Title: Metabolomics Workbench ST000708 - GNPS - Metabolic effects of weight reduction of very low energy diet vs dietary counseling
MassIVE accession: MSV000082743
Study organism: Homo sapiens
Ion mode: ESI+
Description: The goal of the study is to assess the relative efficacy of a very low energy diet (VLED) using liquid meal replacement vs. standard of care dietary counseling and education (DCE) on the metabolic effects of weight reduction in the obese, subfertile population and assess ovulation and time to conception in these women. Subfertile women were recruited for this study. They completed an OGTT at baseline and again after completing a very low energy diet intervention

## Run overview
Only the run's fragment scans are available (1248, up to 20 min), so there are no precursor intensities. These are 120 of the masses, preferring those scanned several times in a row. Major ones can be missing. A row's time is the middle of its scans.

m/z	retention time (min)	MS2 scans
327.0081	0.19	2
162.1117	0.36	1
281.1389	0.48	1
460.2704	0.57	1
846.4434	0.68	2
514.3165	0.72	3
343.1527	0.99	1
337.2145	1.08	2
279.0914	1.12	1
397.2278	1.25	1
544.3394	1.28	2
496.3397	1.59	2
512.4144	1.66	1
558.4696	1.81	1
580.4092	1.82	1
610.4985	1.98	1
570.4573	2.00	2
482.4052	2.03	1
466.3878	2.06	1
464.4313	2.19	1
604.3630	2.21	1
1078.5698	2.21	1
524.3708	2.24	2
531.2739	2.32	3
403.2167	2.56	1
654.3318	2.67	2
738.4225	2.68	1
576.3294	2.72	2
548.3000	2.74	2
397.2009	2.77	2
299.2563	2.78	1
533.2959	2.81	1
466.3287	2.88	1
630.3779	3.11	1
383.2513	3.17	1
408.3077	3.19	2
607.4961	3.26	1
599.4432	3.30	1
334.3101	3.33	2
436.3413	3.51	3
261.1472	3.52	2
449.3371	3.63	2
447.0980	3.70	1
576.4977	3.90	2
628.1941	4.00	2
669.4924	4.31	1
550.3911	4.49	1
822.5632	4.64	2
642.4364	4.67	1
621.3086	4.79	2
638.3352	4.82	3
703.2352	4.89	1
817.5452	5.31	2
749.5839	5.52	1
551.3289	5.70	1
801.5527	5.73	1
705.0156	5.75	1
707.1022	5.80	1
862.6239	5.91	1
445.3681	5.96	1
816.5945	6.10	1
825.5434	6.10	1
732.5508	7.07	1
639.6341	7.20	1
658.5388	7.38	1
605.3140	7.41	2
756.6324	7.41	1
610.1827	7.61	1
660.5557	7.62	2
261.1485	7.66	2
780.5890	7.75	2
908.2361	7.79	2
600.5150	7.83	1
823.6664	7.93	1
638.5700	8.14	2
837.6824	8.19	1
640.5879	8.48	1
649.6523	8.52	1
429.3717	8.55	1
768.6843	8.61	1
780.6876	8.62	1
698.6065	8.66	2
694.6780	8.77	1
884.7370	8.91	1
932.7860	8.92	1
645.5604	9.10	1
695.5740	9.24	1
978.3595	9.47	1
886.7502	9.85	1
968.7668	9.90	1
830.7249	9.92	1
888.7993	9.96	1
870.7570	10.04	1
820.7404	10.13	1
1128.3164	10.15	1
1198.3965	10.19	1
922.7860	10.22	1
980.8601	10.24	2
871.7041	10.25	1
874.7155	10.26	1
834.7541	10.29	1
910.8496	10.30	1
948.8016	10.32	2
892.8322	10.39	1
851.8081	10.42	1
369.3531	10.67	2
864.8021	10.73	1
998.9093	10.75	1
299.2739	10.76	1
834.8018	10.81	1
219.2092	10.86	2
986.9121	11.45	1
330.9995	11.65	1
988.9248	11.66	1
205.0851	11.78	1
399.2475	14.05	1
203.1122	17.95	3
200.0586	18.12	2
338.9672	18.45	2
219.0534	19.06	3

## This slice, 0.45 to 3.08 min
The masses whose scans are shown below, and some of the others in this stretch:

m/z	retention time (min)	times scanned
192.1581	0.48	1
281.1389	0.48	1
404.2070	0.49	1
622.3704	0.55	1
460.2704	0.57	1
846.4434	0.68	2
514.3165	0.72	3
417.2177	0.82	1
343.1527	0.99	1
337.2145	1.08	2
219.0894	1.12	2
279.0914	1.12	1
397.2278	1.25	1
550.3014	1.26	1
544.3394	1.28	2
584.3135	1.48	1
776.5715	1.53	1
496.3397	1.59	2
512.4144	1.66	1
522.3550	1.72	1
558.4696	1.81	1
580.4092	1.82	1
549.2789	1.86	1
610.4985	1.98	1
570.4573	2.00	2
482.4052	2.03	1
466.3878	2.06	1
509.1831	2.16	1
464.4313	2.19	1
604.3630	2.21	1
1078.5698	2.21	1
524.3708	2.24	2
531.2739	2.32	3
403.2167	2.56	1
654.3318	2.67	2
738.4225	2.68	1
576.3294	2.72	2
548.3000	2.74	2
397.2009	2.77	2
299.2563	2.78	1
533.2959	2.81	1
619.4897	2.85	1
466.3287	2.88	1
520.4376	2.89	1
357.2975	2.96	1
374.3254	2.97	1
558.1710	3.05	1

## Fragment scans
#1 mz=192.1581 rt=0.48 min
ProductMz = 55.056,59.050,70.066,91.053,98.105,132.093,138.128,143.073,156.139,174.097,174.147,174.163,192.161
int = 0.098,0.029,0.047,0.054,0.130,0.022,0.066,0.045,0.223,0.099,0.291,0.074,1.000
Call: Precursor loses H2O to 174.147. Formula: undetermined. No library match.

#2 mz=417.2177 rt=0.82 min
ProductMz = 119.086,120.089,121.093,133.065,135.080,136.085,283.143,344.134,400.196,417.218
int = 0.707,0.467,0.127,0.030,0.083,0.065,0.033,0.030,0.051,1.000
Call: Formula candidates: C26H29N2O3+, score 0.68. Top candidate: [M+H]+ of C26H28N2O3. Under C26H29N2O3+: fragment formulas: 283.143 C17H19N2O2+, 135.080 C9H11O+, 133.065 C9H9O+, 119.086 C9H11+. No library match.

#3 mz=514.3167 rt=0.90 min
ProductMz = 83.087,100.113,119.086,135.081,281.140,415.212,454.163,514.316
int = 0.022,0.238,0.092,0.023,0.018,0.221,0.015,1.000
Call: Low-mass fragments fit 119.086 C9H11+, 100.113 C6H14N+. Formula candidates: C30H44NO6+, score 0.41. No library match.

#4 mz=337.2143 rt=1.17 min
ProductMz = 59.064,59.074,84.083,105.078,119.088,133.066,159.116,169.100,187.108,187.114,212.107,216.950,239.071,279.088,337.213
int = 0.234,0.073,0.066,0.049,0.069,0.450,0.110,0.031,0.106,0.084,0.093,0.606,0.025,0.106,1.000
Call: Best ion formula, uncertain: C18H34KO3+. This ion alone may not settle the call.

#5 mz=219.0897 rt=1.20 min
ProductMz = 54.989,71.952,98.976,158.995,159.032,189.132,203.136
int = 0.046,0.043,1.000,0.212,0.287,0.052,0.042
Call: Reads as metal adduct ion. Confidence 0.71.

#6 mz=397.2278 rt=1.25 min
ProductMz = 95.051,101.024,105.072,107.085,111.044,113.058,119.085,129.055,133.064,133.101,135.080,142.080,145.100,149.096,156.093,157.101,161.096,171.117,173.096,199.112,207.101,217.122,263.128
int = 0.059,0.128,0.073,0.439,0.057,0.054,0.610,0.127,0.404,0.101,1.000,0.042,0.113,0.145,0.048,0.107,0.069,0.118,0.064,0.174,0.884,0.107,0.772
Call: Low-mass fragments fit 171.117 C13H15+, 133.101 C10H13+, 107.085 C8H11+, 101.024 C4H5O3+, 95.051 C6H7O+. Formula: undetermined. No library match.

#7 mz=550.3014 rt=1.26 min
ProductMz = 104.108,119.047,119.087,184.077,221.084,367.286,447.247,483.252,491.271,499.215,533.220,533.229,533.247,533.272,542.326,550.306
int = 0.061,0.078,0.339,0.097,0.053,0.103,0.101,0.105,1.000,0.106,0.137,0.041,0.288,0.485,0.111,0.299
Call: Low-mass fragments fit 119.087 C9H11+, 104.108 C5H14NO+. Formula: undetermined. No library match.

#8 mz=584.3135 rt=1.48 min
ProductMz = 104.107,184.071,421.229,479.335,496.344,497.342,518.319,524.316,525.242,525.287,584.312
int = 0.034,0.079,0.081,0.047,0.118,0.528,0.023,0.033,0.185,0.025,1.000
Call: Precursor loses C3H9N to 525.242. Low-mass fragments fit 104.107 C5H14NO+. Formula: undetermined. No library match.

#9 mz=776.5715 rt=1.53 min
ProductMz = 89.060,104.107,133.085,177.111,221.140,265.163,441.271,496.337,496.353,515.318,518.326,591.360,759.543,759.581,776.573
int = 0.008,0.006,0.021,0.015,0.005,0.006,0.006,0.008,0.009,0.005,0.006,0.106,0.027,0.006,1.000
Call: Ion C38H82NO14+, likely [M+NH4]+ of C38H78O14; structure open. Confidence 0.77. Class: Organooxygen compounds.
Chance of each structure for C38H78O14 [M+NH4]+: CCCCCCCCCCCCOCCOCCOCCOCCOCCOCCOCCOCCOCCOCCOCCOCCOCCO 0.21; none of these 0.79
Peak assignments: 89.060 = C4H9O2+; 133.085 = C6H13O3+; 177.111 = C8H17O4+; 221.140 = C10H21O5+; 265.163 = C12H25O6+; 591.360 = C26H55O14+; 759.543 = C38H79O14+ (loss of NH3); 776.573 = C38H82NO14+ precursor

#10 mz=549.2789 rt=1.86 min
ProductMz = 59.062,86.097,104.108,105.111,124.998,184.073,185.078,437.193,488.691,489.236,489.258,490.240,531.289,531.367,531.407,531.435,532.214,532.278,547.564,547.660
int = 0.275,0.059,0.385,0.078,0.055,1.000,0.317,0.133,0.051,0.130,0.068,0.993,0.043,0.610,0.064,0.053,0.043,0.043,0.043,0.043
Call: Low-mass fragments fit 104.108 C5H14NO+, 86.097 C5H12N+. Formula: undetermined. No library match.

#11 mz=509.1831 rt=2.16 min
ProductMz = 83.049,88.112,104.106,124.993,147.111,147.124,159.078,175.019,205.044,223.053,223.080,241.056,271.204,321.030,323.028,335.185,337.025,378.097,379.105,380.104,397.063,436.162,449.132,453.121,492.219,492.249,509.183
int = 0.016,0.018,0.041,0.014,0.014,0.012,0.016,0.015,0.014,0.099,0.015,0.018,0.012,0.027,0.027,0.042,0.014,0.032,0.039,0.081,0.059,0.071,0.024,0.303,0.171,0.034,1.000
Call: Precursor loses C4H8 to 453.121. Low-mass fragments fit 104.106 C5H14NO+, 88.112 C5H14N+. Formula: undetermined. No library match.

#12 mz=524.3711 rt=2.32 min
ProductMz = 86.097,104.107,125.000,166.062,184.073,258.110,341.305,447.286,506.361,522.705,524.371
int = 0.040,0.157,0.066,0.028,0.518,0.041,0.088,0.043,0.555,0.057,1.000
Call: Fragments are those of a lysophosphatidylcholine. Mass fits LPC 18:0, C26H54NO7P, as [M+H]+.
Peak assignments: 86.097 = C5H12N+; 104.107 = C5H14NO+; 125.000 = C2H6O4P+; 166.062 = C5H13NO3P+; 184.073 = C5H15NO4P+; 258.110 = C8H21NO6P+; 341.305 = C21H41O3+; 447.286 = C23H44O6P+; 506.361 = C26H53NO6P+ (loss of H2O); 524.371 = C26H55NO7P+ precursor

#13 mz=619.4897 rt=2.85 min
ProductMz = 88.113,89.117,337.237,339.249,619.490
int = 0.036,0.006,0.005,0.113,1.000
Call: Ion C36H68NaO6+, likely [M+Na]+ of C36H68O6; structure open. This ion alone may not settle the call. Confidence 0.84.
Peak assignments: 339.249 = C18H36NaO4+; 619.490 = C36H68NaO6+ precursor

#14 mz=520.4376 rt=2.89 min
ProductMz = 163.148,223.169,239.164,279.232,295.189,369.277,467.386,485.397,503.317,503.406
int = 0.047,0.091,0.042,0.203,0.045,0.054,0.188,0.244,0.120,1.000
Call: Formula candidates: C32H58NO4+, score 0.72. Under C32H58NO4+: assigned ions: 503.406 C32H55O4+, 485.397 C32H53O3+, 467.386 C32H51O2+, 295.189 C17H27O4+, 279.232 C18H31O2+, 239.164 C14H23O3+, 223.169 C14H23O2+, 163.148 C12H19+. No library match.

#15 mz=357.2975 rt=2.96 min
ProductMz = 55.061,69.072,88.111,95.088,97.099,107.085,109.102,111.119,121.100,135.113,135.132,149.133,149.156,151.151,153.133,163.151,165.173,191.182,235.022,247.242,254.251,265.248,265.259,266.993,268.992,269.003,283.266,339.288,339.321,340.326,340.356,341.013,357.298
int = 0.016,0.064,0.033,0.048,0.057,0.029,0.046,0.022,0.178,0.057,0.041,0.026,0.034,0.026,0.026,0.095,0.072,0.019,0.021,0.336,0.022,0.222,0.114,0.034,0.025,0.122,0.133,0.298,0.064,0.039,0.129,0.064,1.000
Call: Ion C21H41O4+, likely [M+H]+ of C21H40O4; structure open.

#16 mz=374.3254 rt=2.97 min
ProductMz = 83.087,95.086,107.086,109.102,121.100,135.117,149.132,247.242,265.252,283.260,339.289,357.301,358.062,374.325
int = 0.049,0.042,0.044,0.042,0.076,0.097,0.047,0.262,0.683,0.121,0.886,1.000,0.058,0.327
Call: Comes out with scan 15, and the two masses fit one molecule, C21H40O4, as [M+H]+ there and [M+NH4]+ here. Lipid MG 18:1 (C21H40O4, [M+NH4]+); chains and positions are not fixed. Confidence 0.90.
Peak assignments: 83.087 = C6H11+; 95.086 = C7H11+; 107.086 = C8H11+; 109.102 = C8H13+; 135.117 = C10H15+; 149.132 = C11H17+; 247.242 = C18H31+; 265.252 = C18H33O+; 339.289 = C21H39O3+ (loss of H2O + NH3); 357.301 = C21H41O4+ (loss of NH3); 374.325 = C21H44NO4+ precursor

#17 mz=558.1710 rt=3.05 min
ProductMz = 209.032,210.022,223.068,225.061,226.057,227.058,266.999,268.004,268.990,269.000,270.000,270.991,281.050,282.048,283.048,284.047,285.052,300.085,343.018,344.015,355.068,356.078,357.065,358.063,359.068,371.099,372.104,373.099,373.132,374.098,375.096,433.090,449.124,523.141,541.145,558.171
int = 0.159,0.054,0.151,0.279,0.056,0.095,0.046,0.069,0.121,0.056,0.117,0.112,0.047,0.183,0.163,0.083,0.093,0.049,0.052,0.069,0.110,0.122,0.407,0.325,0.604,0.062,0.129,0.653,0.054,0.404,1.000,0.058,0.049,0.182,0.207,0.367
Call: Precursor loses NH3 to 541.145. Formula candidates: C23H32N3O11S+, score 0.14. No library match.

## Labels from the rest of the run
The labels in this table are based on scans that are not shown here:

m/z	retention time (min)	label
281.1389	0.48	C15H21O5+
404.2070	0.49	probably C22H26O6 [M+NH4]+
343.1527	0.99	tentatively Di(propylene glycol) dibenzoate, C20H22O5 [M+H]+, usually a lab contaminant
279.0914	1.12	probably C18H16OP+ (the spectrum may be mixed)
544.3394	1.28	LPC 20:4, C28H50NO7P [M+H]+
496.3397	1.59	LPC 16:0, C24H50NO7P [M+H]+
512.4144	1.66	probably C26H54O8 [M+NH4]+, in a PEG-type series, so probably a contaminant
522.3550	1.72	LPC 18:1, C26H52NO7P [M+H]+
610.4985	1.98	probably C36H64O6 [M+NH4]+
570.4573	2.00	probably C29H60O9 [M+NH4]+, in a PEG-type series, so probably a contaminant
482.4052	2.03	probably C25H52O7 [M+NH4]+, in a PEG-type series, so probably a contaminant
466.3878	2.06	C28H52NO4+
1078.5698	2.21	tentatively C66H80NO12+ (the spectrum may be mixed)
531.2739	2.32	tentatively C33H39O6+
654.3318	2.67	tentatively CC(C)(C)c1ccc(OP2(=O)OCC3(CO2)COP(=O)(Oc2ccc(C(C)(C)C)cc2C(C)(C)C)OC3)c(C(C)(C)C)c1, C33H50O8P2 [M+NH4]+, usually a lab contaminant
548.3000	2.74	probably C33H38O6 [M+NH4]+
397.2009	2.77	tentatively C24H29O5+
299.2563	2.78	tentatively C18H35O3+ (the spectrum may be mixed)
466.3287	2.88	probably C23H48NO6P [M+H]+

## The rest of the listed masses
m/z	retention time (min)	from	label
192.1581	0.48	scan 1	unknown
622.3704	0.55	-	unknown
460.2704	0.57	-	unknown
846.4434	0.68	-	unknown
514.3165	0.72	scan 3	unknown
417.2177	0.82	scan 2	unknown
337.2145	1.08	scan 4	tentatively C18H34KO3+
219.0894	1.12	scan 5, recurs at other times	probably a metal adduct ion (perhaps background, or a peak's tail)
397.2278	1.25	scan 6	unknown
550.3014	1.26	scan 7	unknown
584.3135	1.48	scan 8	unknown
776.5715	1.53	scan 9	probably C38H78O14 [M+NH4]+
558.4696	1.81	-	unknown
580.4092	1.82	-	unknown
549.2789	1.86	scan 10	unknown
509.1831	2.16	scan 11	unknown
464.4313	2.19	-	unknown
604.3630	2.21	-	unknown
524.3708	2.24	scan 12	LPC 18:0, C26H54NO7P [M+H]+
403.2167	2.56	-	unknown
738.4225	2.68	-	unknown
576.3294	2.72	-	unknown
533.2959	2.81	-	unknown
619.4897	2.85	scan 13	probably C36H68O6 [M+Na]+
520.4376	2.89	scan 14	unknown
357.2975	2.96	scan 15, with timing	probably [M+H]+ of the molecule that gives 374.3254 (MG 18:1)
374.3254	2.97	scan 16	MG 18:1, C21H40O4 [M+NH4]+
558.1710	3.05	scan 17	unknown

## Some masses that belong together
- At 2.97 min, 2 masses probably come from one molecule, MG 18:1 (C21H40O4): 374.3254 [M+NH4]+ and 357.2975 [M+H]+.